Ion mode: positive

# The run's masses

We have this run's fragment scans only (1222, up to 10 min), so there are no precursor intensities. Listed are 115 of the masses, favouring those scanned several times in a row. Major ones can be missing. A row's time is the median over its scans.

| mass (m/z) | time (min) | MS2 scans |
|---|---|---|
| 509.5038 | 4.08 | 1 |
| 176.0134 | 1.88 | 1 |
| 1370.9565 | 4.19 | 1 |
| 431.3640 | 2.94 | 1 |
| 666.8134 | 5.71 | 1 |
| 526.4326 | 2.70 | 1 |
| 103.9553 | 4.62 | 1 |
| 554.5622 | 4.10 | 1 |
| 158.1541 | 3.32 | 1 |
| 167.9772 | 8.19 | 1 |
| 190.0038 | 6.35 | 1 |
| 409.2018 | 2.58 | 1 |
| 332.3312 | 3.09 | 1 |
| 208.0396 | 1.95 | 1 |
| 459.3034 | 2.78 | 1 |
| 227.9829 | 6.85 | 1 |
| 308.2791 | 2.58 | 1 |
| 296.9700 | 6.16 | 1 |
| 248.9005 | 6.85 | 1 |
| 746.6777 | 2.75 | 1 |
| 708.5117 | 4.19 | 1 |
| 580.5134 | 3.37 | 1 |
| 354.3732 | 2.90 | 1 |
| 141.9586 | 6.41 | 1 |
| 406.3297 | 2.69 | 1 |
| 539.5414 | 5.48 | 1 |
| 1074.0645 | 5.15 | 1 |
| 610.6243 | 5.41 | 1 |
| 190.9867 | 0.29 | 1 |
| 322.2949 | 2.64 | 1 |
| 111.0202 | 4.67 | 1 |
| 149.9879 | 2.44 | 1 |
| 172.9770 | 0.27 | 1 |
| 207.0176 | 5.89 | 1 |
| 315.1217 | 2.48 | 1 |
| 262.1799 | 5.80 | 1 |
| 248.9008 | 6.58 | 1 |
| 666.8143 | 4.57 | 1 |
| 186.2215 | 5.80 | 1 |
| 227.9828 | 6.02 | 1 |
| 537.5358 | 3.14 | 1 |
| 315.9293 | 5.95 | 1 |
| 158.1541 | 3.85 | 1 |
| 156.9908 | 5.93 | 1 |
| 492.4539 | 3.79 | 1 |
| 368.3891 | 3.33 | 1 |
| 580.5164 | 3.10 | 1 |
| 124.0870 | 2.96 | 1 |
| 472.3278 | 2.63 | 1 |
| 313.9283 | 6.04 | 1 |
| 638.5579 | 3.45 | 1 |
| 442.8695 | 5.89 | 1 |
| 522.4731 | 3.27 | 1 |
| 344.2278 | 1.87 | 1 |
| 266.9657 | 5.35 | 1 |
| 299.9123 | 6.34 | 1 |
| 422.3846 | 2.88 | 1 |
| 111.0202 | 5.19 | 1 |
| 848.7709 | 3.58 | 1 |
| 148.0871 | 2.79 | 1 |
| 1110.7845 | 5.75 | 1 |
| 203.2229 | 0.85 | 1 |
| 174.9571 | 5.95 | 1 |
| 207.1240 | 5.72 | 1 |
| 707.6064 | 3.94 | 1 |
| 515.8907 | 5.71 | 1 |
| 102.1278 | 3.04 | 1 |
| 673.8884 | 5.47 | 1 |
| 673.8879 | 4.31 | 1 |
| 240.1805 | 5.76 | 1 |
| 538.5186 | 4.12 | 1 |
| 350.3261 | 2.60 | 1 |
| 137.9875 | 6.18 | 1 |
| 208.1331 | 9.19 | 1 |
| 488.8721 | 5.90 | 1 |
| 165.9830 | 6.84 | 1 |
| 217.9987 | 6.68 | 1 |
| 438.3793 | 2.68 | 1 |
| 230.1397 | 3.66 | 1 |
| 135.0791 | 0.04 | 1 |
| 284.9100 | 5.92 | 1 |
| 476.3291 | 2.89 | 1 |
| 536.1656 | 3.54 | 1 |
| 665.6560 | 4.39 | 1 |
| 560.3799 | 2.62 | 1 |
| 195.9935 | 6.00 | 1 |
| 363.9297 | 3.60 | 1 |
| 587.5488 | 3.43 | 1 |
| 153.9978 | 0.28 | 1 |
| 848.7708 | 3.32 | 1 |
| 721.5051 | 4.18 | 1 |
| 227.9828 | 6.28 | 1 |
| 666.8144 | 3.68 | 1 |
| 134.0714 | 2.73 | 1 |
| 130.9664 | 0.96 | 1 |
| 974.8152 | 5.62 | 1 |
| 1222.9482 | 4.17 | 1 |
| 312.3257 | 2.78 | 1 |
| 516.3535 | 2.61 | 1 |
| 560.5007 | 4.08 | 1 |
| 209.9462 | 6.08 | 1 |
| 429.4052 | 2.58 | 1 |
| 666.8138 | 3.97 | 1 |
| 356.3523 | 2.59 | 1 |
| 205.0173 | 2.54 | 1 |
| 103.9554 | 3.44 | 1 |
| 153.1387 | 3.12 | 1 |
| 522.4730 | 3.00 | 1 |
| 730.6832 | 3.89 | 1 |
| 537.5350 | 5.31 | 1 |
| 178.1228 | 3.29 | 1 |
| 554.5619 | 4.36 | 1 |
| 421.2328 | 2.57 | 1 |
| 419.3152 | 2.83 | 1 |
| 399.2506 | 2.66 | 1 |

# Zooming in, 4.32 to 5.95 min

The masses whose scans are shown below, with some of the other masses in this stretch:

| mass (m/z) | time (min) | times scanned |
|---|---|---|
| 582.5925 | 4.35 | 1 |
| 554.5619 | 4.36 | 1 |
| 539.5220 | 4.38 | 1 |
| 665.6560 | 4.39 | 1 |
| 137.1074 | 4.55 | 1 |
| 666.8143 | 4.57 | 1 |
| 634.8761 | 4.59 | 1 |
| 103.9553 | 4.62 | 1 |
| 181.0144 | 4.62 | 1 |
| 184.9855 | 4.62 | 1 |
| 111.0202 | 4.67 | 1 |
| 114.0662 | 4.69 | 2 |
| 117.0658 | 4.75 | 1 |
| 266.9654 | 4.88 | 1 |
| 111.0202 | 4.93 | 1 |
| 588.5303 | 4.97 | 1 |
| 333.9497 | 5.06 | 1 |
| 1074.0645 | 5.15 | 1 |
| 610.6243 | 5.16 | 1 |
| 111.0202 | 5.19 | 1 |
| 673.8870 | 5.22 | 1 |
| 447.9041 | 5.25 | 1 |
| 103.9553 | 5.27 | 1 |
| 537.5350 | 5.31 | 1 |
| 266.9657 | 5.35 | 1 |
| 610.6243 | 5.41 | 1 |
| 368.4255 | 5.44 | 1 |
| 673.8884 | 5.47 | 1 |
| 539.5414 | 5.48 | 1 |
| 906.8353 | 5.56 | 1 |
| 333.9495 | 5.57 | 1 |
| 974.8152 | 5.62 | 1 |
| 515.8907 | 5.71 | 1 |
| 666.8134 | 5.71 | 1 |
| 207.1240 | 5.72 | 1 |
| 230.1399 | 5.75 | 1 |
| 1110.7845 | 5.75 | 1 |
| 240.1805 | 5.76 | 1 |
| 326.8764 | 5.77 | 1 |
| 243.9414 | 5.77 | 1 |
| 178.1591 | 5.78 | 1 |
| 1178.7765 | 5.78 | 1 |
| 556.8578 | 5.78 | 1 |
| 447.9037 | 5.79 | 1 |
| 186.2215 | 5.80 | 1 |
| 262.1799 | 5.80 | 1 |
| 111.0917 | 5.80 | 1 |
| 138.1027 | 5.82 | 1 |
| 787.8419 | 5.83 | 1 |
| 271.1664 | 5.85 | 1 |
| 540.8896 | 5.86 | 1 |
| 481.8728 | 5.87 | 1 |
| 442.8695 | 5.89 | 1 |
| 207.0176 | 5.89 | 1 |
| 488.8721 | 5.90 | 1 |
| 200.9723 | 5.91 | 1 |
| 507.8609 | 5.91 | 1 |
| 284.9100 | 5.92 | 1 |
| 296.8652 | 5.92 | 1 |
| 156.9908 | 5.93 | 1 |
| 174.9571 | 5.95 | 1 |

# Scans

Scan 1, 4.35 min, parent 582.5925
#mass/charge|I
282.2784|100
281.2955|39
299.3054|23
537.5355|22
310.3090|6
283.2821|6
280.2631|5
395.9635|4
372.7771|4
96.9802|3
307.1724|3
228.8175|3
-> Best ion formula, uncertain: C36H76N3O2+. (p = 0.51).
Annotated peaks: 280.2631 C18H34NO+; 281.2955 C18H37N2+; 282.2784 C18H36NO+; 299.3054 C18H39N2O+; 537.5355 C34H69N2O2+ loss of C2H7N
Ranked candidates for C36H72N2O2 [M+NH4]+: 43% N-[2-(hexadecanoylamino)ethyl]octadecanamide, CCCCCCCCCCCCCCCCCC(=O)NCCNC(=O)CCCCCCCCCCCCCCC; 57% none of these

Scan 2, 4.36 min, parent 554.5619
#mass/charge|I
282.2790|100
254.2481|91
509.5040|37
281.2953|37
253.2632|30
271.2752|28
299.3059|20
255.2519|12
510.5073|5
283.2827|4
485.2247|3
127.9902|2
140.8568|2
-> Mass differences fit C2H7N to 509.5040. Tentative formulas, best first: C34H72N3O2+, score 0.47.

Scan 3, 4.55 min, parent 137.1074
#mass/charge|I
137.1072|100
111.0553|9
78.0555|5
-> Best ion formula, uncertain: C8H13N2+. This scan alone may not settle the call.

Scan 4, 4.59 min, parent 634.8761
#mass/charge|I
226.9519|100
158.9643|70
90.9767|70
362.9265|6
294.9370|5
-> Likely salt cluster ion. (p = 0.80)

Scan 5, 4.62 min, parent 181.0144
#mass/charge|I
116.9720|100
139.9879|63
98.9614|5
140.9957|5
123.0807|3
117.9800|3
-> Likely inorganic or metal-containing ion. (p = 0.80)

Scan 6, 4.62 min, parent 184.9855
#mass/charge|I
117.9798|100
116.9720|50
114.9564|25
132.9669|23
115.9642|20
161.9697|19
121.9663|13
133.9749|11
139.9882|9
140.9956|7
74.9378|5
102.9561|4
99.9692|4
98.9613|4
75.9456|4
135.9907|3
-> Likely inorganic or metal-containing ion. (p = 0.80)

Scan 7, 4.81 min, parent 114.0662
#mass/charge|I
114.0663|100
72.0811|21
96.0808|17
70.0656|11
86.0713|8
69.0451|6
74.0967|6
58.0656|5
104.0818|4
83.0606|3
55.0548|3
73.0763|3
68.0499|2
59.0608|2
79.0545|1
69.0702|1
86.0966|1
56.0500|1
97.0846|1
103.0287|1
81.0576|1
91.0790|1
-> Likely formula C4H7N3O ([M+H]+, ion C4H8N3O+).

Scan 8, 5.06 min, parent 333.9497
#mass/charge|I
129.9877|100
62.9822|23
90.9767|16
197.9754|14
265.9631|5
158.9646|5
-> Likely inorganic or metal-containing ion. (p = 0.80)

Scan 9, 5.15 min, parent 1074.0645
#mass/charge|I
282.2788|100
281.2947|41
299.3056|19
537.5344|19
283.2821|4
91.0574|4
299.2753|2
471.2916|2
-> Best ion formula, uncertain: C68H137N4O4+. (p = 0.84).
Annotated peaks: 281.2947 C18H37N2+; 282.2788 C18H36NO+; 299.3056 C18H39N2O+

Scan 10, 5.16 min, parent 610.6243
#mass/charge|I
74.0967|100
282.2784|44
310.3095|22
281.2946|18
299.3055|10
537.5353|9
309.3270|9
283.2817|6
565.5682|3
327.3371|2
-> Best ion formula, uncertain: C38H80N3O2+. Another ion of the same compound would help confirm this. (p = 0.87).
Annotated peaks: 74.0967 C4H12N+; 281.2946 C18H37N2+; 282.2784 C18H36NO+; 299.3055 C18H39N2O+; 309.3270 C20H41N2+; 310.3095 C20H40NO+; 537.5353 C34H69N2O2+ loss of C4H11N

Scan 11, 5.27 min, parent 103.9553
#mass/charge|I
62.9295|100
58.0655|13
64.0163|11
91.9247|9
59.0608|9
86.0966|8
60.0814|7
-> Unknown.

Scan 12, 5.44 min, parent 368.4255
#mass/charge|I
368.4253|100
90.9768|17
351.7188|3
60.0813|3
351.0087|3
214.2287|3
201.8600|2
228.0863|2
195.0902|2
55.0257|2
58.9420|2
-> Best ion formula, uncertain: C25H54N+. This scan alone may not settle the call.

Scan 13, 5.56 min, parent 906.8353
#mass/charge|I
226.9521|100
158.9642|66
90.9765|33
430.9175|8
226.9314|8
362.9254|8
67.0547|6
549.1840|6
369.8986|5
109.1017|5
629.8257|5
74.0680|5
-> No annotation.

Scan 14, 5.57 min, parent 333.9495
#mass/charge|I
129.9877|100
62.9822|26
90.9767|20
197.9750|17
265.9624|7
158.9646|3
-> Likely inorganic or metal-containing ion. (p = 0.80)

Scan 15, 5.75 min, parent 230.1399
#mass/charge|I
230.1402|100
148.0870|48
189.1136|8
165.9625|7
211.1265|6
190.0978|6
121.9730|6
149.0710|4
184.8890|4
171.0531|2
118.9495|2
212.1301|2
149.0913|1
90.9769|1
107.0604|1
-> Likely formula C12H15N5 ([M+H]+, ion C12H16N5+). (p = 0.92). Likely class: Diazines. This scan alone may not settle the call.
Annotated peaks: 148.0870 C8H10N3+ loss of C4H6N2; 189.1136 C10H13N4+ loss of C2H3N; 230.1402 precursor
Ranked candidates for C12H15N5 [M+H]+: 17% Cc1cc(Nc2cc(C)nc(C)n2)nc(C)n1; 5% Cc1cc(Nc2nc(C)cc(C)n2)nc(C)n1 (in silico); 4% Cc1cc(C)nc(Nc2nc(C)cc(C)n2)n1; 3% Cc1cc(C)nc(Cc2nc(C)nc(C)n2)n1; 71% none of these

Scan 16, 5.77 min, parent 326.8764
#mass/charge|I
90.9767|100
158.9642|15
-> Reads as salt cluster ion (C2H4O4Cl2F3Na3K+). This scan alone may not settle the call. (p = 0.95)

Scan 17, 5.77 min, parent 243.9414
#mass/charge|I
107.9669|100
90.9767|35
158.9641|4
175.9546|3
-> Likely inorganic or metal-containing ion. (p = 0.80)

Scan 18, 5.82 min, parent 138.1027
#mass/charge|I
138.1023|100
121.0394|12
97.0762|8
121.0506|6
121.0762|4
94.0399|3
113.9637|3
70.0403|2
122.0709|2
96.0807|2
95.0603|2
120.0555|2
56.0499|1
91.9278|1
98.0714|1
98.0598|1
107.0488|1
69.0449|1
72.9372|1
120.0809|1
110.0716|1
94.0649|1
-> Composition C7H12N3+; not identified further. (p = 1.00). Likely class: Diazines.
Annotated peaks: 56.0499 C3H6N+ loss of C4H6N2; 69.0449 C3H5N2+ loss of C4H7N; 94.0399 C4H4N3+ loss of C3H8; 94.0649 C6H8N+ loss of CH4N2; 95.0603 C5H7N2+ loss of C2H5N; 96.0807 C6H10N+ loss of CH2N2; 97.0762 C5H9N2+ loss of C2H3N; 98.0714 C4H8N3+ loss of C3H4; 110.0716 C5H8N3+ loss of C2H4; 121.0762 C7H9N2+ loss of NH3; 122.0709 C6H8N3+ loss of CH4; 138.1023 precursor

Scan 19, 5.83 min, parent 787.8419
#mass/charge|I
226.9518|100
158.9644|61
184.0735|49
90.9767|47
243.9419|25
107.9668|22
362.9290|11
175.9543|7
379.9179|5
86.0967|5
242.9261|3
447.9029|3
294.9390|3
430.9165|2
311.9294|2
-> Reads as salt cluster ion (C10H10NO23Na12+). (p = 0.82)

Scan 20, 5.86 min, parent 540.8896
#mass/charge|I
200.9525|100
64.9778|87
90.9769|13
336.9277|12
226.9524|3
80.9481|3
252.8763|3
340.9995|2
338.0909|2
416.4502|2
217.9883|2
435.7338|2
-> Likely inorganic or metal-containing ion. (p = 0.80)

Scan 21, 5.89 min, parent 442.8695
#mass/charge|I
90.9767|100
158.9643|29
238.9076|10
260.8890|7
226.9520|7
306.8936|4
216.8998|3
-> Likely inorganic or metal-containing ion. (p = 0.80)

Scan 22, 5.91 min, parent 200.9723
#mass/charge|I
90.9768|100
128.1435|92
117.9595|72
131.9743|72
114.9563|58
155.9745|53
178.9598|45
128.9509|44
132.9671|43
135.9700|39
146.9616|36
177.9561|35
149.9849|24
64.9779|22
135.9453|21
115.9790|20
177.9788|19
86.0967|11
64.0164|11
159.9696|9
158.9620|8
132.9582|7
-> Likely inorganic or metal-containing ion. (p = 0.80)

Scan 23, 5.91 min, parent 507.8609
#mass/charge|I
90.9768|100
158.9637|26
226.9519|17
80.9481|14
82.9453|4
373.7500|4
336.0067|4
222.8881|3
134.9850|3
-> Likely inorganic or metal-containing ion. (p = 0.65)

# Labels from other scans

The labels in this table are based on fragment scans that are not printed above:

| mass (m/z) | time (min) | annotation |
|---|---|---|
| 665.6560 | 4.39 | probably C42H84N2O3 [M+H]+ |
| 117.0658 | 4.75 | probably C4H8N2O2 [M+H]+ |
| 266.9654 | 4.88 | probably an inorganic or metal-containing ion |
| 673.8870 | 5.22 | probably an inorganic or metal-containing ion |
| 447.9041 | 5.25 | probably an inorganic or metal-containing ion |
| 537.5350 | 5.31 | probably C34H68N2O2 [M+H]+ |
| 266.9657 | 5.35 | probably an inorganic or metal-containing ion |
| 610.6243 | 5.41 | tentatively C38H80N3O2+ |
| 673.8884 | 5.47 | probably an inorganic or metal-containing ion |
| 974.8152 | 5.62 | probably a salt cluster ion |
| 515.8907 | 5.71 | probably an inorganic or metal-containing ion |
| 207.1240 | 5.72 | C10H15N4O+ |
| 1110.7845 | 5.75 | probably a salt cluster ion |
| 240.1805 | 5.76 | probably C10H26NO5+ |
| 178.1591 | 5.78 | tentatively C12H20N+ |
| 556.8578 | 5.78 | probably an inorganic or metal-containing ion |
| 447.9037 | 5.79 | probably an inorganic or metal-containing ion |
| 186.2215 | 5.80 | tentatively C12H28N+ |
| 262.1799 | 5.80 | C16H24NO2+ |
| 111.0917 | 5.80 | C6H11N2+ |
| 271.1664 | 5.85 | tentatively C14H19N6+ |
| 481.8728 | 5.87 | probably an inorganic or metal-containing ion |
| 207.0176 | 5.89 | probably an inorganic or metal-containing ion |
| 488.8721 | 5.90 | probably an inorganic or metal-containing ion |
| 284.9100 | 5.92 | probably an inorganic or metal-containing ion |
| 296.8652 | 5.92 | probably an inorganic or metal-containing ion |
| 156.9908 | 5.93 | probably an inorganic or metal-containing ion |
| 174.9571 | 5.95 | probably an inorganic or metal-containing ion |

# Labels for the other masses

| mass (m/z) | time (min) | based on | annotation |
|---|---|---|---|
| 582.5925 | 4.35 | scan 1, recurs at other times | tentatively C36H76N3O2+ (perhaps background, or a peak's tail) |
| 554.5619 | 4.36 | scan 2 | unknown |
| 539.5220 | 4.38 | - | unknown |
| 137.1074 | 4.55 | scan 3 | tentatively C8H13N2+ |
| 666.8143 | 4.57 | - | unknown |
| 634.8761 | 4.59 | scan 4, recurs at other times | probably a salt cluster ion (perhaps background, or a peak's tail) |
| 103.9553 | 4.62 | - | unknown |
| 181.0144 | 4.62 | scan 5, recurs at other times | probably an inorganic or metal-containing ion (perhaps background, or a peak's tail) |
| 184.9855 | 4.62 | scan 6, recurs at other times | probably an inorganic or metal-containing ion (perhaps background, or a peak's tail) |
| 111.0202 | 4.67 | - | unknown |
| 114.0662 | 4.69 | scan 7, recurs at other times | probably C4H7N3O [M+H]+ (perhaps background, or a peak's tail) |
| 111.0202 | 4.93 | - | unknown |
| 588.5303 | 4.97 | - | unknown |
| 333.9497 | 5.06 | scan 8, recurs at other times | probably an inorganic or metal-containing ion (perhaps background, or a peak's tail) |
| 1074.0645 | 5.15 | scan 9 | tentatively C68H137N4O4+ |
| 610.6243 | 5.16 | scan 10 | tentatively C38H80N3O2+ |
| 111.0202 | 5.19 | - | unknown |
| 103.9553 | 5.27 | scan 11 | unknown |
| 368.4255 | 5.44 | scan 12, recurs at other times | tentatively C25H54N+ (perhaps background, or a peak's tail) |
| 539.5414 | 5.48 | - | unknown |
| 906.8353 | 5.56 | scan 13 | unknown |
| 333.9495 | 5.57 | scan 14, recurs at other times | probably an inorganic or metal-containing ion (perhaps background, or a peak's tail) |
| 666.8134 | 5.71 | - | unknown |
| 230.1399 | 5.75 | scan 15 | probably C12H15N5 [M+H]+ |
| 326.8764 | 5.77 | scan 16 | probably a salt cluster ion |
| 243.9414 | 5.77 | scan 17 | probably an inorganic or metal-containing ion |
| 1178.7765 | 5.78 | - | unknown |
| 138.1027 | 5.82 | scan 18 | C7H12N3+ |
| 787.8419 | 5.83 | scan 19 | probably a salt cluster ion |
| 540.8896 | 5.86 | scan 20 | probably an inorganic or metal-containing ion |
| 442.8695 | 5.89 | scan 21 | probably an inorganic or metal-containing ion |
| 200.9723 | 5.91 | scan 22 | probably an inorganic or metal-containing ion |
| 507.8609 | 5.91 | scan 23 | probably an inorganic or metal-containing ion |